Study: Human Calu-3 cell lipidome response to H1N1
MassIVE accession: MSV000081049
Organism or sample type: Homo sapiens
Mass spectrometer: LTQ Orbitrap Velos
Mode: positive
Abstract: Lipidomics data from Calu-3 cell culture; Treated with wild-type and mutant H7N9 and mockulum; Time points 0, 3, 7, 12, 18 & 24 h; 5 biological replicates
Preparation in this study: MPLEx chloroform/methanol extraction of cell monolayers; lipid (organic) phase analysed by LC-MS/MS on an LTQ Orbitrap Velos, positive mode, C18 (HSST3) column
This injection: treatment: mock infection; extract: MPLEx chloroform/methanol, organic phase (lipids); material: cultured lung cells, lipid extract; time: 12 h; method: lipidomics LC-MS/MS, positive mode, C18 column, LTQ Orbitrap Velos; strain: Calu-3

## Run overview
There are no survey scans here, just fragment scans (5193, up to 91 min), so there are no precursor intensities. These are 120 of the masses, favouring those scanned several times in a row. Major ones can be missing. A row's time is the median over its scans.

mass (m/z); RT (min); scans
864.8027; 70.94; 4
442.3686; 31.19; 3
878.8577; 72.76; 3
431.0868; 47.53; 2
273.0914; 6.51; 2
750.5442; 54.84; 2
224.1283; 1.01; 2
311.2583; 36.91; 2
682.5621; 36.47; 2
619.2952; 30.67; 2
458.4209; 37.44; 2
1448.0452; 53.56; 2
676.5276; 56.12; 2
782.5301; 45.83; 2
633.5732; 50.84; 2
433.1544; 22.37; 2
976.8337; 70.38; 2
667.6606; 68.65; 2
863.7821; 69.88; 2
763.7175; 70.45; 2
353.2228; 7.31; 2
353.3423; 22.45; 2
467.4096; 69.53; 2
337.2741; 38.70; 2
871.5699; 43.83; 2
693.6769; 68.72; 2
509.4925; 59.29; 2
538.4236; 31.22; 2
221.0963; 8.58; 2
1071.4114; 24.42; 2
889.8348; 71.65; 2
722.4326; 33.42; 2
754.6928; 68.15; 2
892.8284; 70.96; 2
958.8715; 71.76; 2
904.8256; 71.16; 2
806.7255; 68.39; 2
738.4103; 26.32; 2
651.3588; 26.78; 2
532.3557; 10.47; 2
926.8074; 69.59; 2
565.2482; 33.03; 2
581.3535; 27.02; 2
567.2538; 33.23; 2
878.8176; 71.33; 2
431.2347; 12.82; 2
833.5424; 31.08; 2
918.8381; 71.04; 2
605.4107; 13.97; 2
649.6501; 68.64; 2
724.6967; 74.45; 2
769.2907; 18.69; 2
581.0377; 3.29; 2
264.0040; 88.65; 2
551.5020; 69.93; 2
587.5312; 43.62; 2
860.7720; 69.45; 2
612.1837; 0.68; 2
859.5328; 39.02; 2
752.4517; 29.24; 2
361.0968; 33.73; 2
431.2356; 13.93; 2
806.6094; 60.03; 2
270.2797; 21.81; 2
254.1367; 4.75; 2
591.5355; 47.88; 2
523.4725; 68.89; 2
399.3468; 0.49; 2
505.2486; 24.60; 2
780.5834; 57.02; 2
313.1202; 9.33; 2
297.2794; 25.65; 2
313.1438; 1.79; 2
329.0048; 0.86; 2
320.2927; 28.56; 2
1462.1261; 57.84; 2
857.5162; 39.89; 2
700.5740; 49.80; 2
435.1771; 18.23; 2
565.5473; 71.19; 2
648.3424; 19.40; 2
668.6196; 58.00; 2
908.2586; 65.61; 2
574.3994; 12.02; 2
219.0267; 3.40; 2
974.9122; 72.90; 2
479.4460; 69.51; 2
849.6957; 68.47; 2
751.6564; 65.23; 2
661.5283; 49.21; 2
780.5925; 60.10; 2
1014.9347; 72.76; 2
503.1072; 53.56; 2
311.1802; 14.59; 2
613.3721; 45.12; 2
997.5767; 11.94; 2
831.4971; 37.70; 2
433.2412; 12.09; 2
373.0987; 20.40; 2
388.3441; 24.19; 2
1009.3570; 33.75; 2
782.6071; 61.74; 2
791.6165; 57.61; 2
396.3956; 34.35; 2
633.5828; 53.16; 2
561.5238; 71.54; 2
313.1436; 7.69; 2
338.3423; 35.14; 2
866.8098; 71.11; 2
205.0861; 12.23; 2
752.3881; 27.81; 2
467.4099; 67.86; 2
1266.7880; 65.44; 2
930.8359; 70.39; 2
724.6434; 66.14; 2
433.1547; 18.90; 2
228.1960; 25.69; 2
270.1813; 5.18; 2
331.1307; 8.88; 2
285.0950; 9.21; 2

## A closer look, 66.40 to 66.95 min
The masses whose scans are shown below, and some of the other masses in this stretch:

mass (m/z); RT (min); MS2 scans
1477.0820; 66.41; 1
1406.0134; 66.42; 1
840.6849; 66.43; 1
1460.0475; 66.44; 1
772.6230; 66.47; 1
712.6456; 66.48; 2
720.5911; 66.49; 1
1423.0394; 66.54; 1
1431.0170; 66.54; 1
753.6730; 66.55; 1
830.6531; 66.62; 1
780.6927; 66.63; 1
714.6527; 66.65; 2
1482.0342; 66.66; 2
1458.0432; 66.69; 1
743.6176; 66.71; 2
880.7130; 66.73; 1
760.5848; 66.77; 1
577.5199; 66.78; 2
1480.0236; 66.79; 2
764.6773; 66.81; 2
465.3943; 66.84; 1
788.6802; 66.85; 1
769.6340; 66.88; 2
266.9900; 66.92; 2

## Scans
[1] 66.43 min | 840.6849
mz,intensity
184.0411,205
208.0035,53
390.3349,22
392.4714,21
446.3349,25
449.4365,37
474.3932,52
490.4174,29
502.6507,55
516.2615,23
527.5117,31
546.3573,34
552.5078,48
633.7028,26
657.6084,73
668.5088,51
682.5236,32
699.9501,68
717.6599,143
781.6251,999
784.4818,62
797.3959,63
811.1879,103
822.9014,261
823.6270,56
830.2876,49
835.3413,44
Ion formula probably C49H95NO7P+.

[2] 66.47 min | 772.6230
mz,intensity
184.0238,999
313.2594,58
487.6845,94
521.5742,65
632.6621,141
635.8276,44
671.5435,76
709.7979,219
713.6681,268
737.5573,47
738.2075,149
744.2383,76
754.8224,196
Ion formula probably C44H87NO7P+.

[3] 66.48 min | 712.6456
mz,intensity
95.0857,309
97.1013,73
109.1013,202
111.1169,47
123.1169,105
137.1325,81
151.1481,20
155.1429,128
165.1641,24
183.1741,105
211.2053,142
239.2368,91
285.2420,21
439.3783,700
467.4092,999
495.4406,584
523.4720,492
[M+NH4]+ of TG 40:0, C43H82O6 (rule-based lipid annotation).
Peak assignments: m/z 95.0857 C7H11+; m/z 97.1013 C7H13+; m/z 109.1013 C8H13+; m/z 111.1169 C8H15+; m/z 123.1169 C9H15+; m/z 137.1325 C10H17+; m/z 155.1429 C10H19O+; m/z 183.1741 C12H23O+; m/z 211.2053 C14H27O+; m/z 239.2368 C16H31O+; m/z 439.3783 C27H51O4+; m/z 467.4092 C29H55O4+; m/z 495.4406 C31H59O4+; m/z 523.4720 C33H63O4+

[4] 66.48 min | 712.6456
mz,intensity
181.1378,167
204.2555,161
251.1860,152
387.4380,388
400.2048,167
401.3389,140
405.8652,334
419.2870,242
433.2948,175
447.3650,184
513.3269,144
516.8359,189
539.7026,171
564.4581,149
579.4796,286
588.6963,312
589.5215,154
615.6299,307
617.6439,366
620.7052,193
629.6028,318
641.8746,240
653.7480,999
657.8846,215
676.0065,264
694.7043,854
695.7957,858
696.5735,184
Ion formula probably C43H86NO6+.

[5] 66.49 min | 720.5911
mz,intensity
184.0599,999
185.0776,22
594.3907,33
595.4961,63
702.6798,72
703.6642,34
Ion formula probably C40H83NO7P+. Estimated probability 0.77.
Peak assignments: m/z 184.0599 C8H10NO4+

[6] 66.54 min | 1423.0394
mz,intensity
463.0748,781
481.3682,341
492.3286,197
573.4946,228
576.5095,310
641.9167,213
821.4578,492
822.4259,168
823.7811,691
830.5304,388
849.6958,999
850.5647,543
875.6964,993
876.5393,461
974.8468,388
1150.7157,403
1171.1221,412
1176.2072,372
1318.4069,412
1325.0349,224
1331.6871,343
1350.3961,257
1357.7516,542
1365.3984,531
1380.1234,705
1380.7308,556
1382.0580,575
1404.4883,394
Ion formula probably C77H150NO17P2+.

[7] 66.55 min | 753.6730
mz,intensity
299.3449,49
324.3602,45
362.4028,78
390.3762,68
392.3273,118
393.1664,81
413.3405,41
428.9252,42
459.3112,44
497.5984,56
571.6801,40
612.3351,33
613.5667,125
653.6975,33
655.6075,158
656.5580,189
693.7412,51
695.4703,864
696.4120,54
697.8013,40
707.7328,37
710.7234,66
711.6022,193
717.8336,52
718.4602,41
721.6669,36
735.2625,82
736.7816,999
Ion formula probably C45H89N2O6+. Another ion of the same compound would help confirm this. Some main peaks are unassigned, so the spectrum may be mixed.

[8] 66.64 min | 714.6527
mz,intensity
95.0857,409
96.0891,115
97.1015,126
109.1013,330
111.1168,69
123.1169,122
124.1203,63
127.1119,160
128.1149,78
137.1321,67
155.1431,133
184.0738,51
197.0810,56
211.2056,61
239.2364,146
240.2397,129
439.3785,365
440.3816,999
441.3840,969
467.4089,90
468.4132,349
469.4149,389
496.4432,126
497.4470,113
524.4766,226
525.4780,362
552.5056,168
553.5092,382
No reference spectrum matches. Formula: undetermined. Small ions: 155.1431 C10H19O+, 137.1321 C10H17+, 127.1119 C8H15O+, 123.1169 C9H15+, 111.1168 C8H15+, 109.1013 C8H13+, 97.1015 C7H13+, 95.0857 C7H11+.

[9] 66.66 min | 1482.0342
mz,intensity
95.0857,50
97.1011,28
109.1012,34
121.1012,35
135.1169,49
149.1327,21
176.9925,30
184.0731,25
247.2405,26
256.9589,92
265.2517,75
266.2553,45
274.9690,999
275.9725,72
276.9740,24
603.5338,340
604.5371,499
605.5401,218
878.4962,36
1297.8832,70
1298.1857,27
Ion formula probably C81H150NaO17P2+. What was isolated is the M+2 isotope of that ion.

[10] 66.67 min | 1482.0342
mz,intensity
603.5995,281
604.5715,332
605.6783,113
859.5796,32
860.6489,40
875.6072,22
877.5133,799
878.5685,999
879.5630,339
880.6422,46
Ion formula probably C81H150NaO17P2+. What was isolated is the M+2 isotope of that ion.

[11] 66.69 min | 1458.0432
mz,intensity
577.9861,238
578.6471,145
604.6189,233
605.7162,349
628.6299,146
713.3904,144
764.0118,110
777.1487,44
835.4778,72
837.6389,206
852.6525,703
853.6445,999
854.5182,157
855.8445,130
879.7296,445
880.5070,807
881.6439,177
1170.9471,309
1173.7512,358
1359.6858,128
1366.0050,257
Ion formula probably C81H151O17P2+. Another ion of the same compound would help confirm this. Some main peaks are unassigned, so the spectrum may be mixed.

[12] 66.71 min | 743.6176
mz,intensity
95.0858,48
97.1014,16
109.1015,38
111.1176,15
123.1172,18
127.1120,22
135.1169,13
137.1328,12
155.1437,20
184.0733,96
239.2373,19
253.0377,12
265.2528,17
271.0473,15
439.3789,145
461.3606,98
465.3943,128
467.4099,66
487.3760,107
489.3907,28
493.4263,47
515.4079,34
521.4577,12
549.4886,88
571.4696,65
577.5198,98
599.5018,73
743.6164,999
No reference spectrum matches. Tentative formulas, best first: C47H83O6+ 0.65; C42H83N2O8+ 0.08. If right, neutral C47H82O6, [M+H]+. Under C47H83O6+: fragment formulas: 599.5018 C39H67O4+, 577.5198 C37H69O4+, 571.4696 C37H63O4+, 549.4886 C35H65O4+, 521.4577 C33H61O4+, 515.4079 C33H55O4+, 493.4263 C31H57O4+, 487.3760 C31H51O4+, 467.4099 C29H55O4+, 465.3943 C29H53O4+, 461.3606 C29H49O4+, 439.3789 C27H51O4+, 265.2528 C18H33O+, 239.2373 C16H31O+, 155.1437 C10H19O+, 137.1328 C10H17+, 135.1169 C10H15+, 127.1120 C8H15O+, 123.1172 C9H15+, 111.1176 C8H15+, 109.1015 C8H13+, 97.1014 C7H13+, 95.0858 C7H11+.

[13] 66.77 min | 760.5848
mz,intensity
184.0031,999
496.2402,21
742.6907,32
Ion formula probably C42H83NO8P+. A better scan would help confirm this.

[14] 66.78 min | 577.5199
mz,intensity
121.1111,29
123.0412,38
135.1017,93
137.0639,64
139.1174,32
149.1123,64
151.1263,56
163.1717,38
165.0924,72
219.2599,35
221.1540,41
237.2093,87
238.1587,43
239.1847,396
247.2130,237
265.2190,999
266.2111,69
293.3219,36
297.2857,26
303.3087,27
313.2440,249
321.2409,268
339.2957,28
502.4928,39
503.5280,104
Composition C37H69O4+; not identified further. A better scan would help confirm this.

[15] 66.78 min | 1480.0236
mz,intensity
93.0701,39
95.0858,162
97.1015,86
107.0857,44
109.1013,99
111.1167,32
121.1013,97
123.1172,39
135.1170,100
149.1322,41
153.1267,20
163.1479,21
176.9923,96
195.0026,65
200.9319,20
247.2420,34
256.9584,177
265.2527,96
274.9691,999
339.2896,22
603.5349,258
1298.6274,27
Likely formula C81H150O17P2 ([M+Na]+, ion C81H150NaO17P2+). Estimated probability 0.72. Likely class: Glycerophospholipids.
Peak assignments: m/z 95.0858 C7H11+; m/z 97.1015 C7H13+; m/z 107.0857 C8H11+; m/z 109.1013 C8H13+; m/z 121.1013 C9H13+; m/z 135.1170 C10H15+; m/z 149.1322 C11H17+; m/z 176.9923 C3H7NaO5P+; m/z 195.0026 C3H9NaO6P+; m/z 256.9584 C3H8NaO8P2+; m/z 265.2527 C18H33O+; m/z 274.9691 C3H10NaO9P2+

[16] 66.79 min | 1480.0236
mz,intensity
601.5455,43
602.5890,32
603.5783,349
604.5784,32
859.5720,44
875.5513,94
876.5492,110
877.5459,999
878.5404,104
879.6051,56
Ion formula probably C81H150NaO17P2+. A better scan would help confirm this. Some main peaks are unassigned, so the spectrum may be mixed.

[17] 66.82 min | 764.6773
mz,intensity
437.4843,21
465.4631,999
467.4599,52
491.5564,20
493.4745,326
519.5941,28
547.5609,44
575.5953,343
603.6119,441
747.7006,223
Ion formula probably C47H90NO6+.

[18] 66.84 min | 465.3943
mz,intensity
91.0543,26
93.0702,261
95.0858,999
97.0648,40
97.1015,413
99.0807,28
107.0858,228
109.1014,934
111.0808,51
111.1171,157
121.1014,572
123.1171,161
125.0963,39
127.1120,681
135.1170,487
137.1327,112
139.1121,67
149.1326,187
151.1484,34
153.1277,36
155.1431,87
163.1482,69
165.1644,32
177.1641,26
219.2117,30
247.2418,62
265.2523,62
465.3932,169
Composition C29H53O4+; not identified further. Estimated probability 0.98.
Peak assignments: m/z 93.0702 C7H9+; m/z 95.0858 C7H11+; m/z 97.0648 C6H9O+; m/z 97.1015 C7H13+; m/z 107.0858 C8H11+; m/z 109.1014 C8H13+; m/z 111.0808 C7H11O+; m/z 111.1171 C8H15+; m/z 121.1014 C9H13+; m/z 123.1171 C9H15+; m/z 127.1120 C8H15O+; m/z 135.1170 C10H15+; m/z 137.1327 C10H17+; m/z 139.1121 C9H15O+; m/z 149.1326 C11H17+; m/z 155.1431 C10H19O+; m/z 163.1482 C12H19+; m/z 247.2418 C18H31+; m/z 265.2523 C18H33O+; m/z 465.3932 precursor

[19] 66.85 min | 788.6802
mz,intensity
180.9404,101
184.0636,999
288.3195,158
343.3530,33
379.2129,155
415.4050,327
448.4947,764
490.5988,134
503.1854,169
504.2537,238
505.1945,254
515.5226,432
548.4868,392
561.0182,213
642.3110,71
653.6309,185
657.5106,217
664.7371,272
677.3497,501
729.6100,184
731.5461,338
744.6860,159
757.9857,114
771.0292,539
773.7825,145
Ion formula probably C49H90NO6+. A better scan would help confirm this.

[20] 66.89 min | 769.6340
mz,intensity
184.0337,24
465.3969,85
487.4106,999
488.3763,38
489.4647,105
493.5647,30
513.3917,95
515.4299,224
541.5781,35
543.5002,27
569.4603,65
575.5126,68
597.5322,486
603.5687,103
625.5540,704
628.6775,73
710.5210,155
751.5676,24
Likely formula C47H86O6 ([M+Na]+, ion C47H86NaO6+). A better scan would help confirm this. Estimated probability 0.80.
Peak assignments: m/z 487.4106 C30H56NaO3+; m/z 513.3917 C31H54NaO4+; m/z 515.4299 C30H59O6+

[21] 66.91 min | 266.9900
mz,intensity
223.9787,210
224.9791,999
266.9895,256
Likely inorganic or metal-containing ion. Estimated probability 0.80.

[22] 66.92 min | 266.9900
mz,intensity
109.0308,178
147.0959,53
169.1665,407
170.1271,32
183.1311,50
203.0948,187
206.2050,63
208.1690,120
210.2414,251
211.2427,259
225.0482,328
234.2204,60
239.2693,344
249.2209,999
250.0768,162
Likely inorganic or metal-containing ion. A better scan would help confirm this. Estimated probability 0.78.

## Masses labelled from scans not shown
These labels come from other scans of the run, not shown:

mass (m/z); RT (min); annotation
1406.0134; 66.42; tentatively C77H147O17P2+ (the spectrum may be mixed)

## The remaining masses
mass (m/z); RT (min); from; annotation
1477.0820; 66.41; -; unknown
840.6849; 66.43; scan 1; tentatively C49H95NO7P+
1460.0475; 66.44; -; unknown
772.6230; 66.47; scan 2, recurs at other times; tentatively C44H87NO7P+ (perhaps background, or a peak's tail)
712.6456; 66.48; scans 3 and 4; TG 40:0, C43H82O6 [M+NH4]+
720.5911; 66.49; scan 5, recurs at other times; tentatively C40H83NO7P+ (perhaps background, or a peak's tail)
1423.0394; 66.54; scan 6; tentatively C77H150NO17P2+
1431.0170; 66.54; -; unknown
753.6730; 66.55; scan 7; tentatively C45H89N2O6+ (the spectrum may be mixed)
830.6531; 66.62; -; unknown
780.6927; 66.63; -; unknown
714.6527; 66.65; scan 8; unknown
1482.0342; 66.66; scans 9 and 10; perhaps an isotope peak of C81H150NaO17P2+
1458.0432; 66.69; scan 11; tentatively C81H151O17P2+ (the spectrum may be mixed)
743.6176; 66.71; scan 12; unknown
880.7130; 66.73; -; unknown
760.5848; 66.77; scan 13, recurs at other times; tentatively C42H83NO8P+ (perhaps background, or a peak's tail)
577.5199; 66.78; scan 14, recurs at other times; probably C37H69O4+ (perhaps background, or a peak's tail)
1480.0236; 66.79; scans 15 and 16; probably C81H150O17P2 [M+Na]+
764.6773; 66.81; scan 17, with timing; probably [M+NH4]+ of the molecule that gives 769.6340 (C47H86O6)
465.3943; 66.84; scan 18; C29H53O4+
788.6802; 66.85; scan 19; tentatively C49H90NO6+
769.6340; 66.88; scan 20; probably C47H86O6 [M+Na]+
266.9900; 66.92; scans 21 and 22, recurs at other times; probably an inorganic or metal-containing ion (perhaps background, or a peak's tail)

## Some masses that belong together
- At 66.88 min, 2 masses probably come from one molecule, C47H86O6: 769.6340 [M+Na]+ and 764.6773 [M+NH4]+.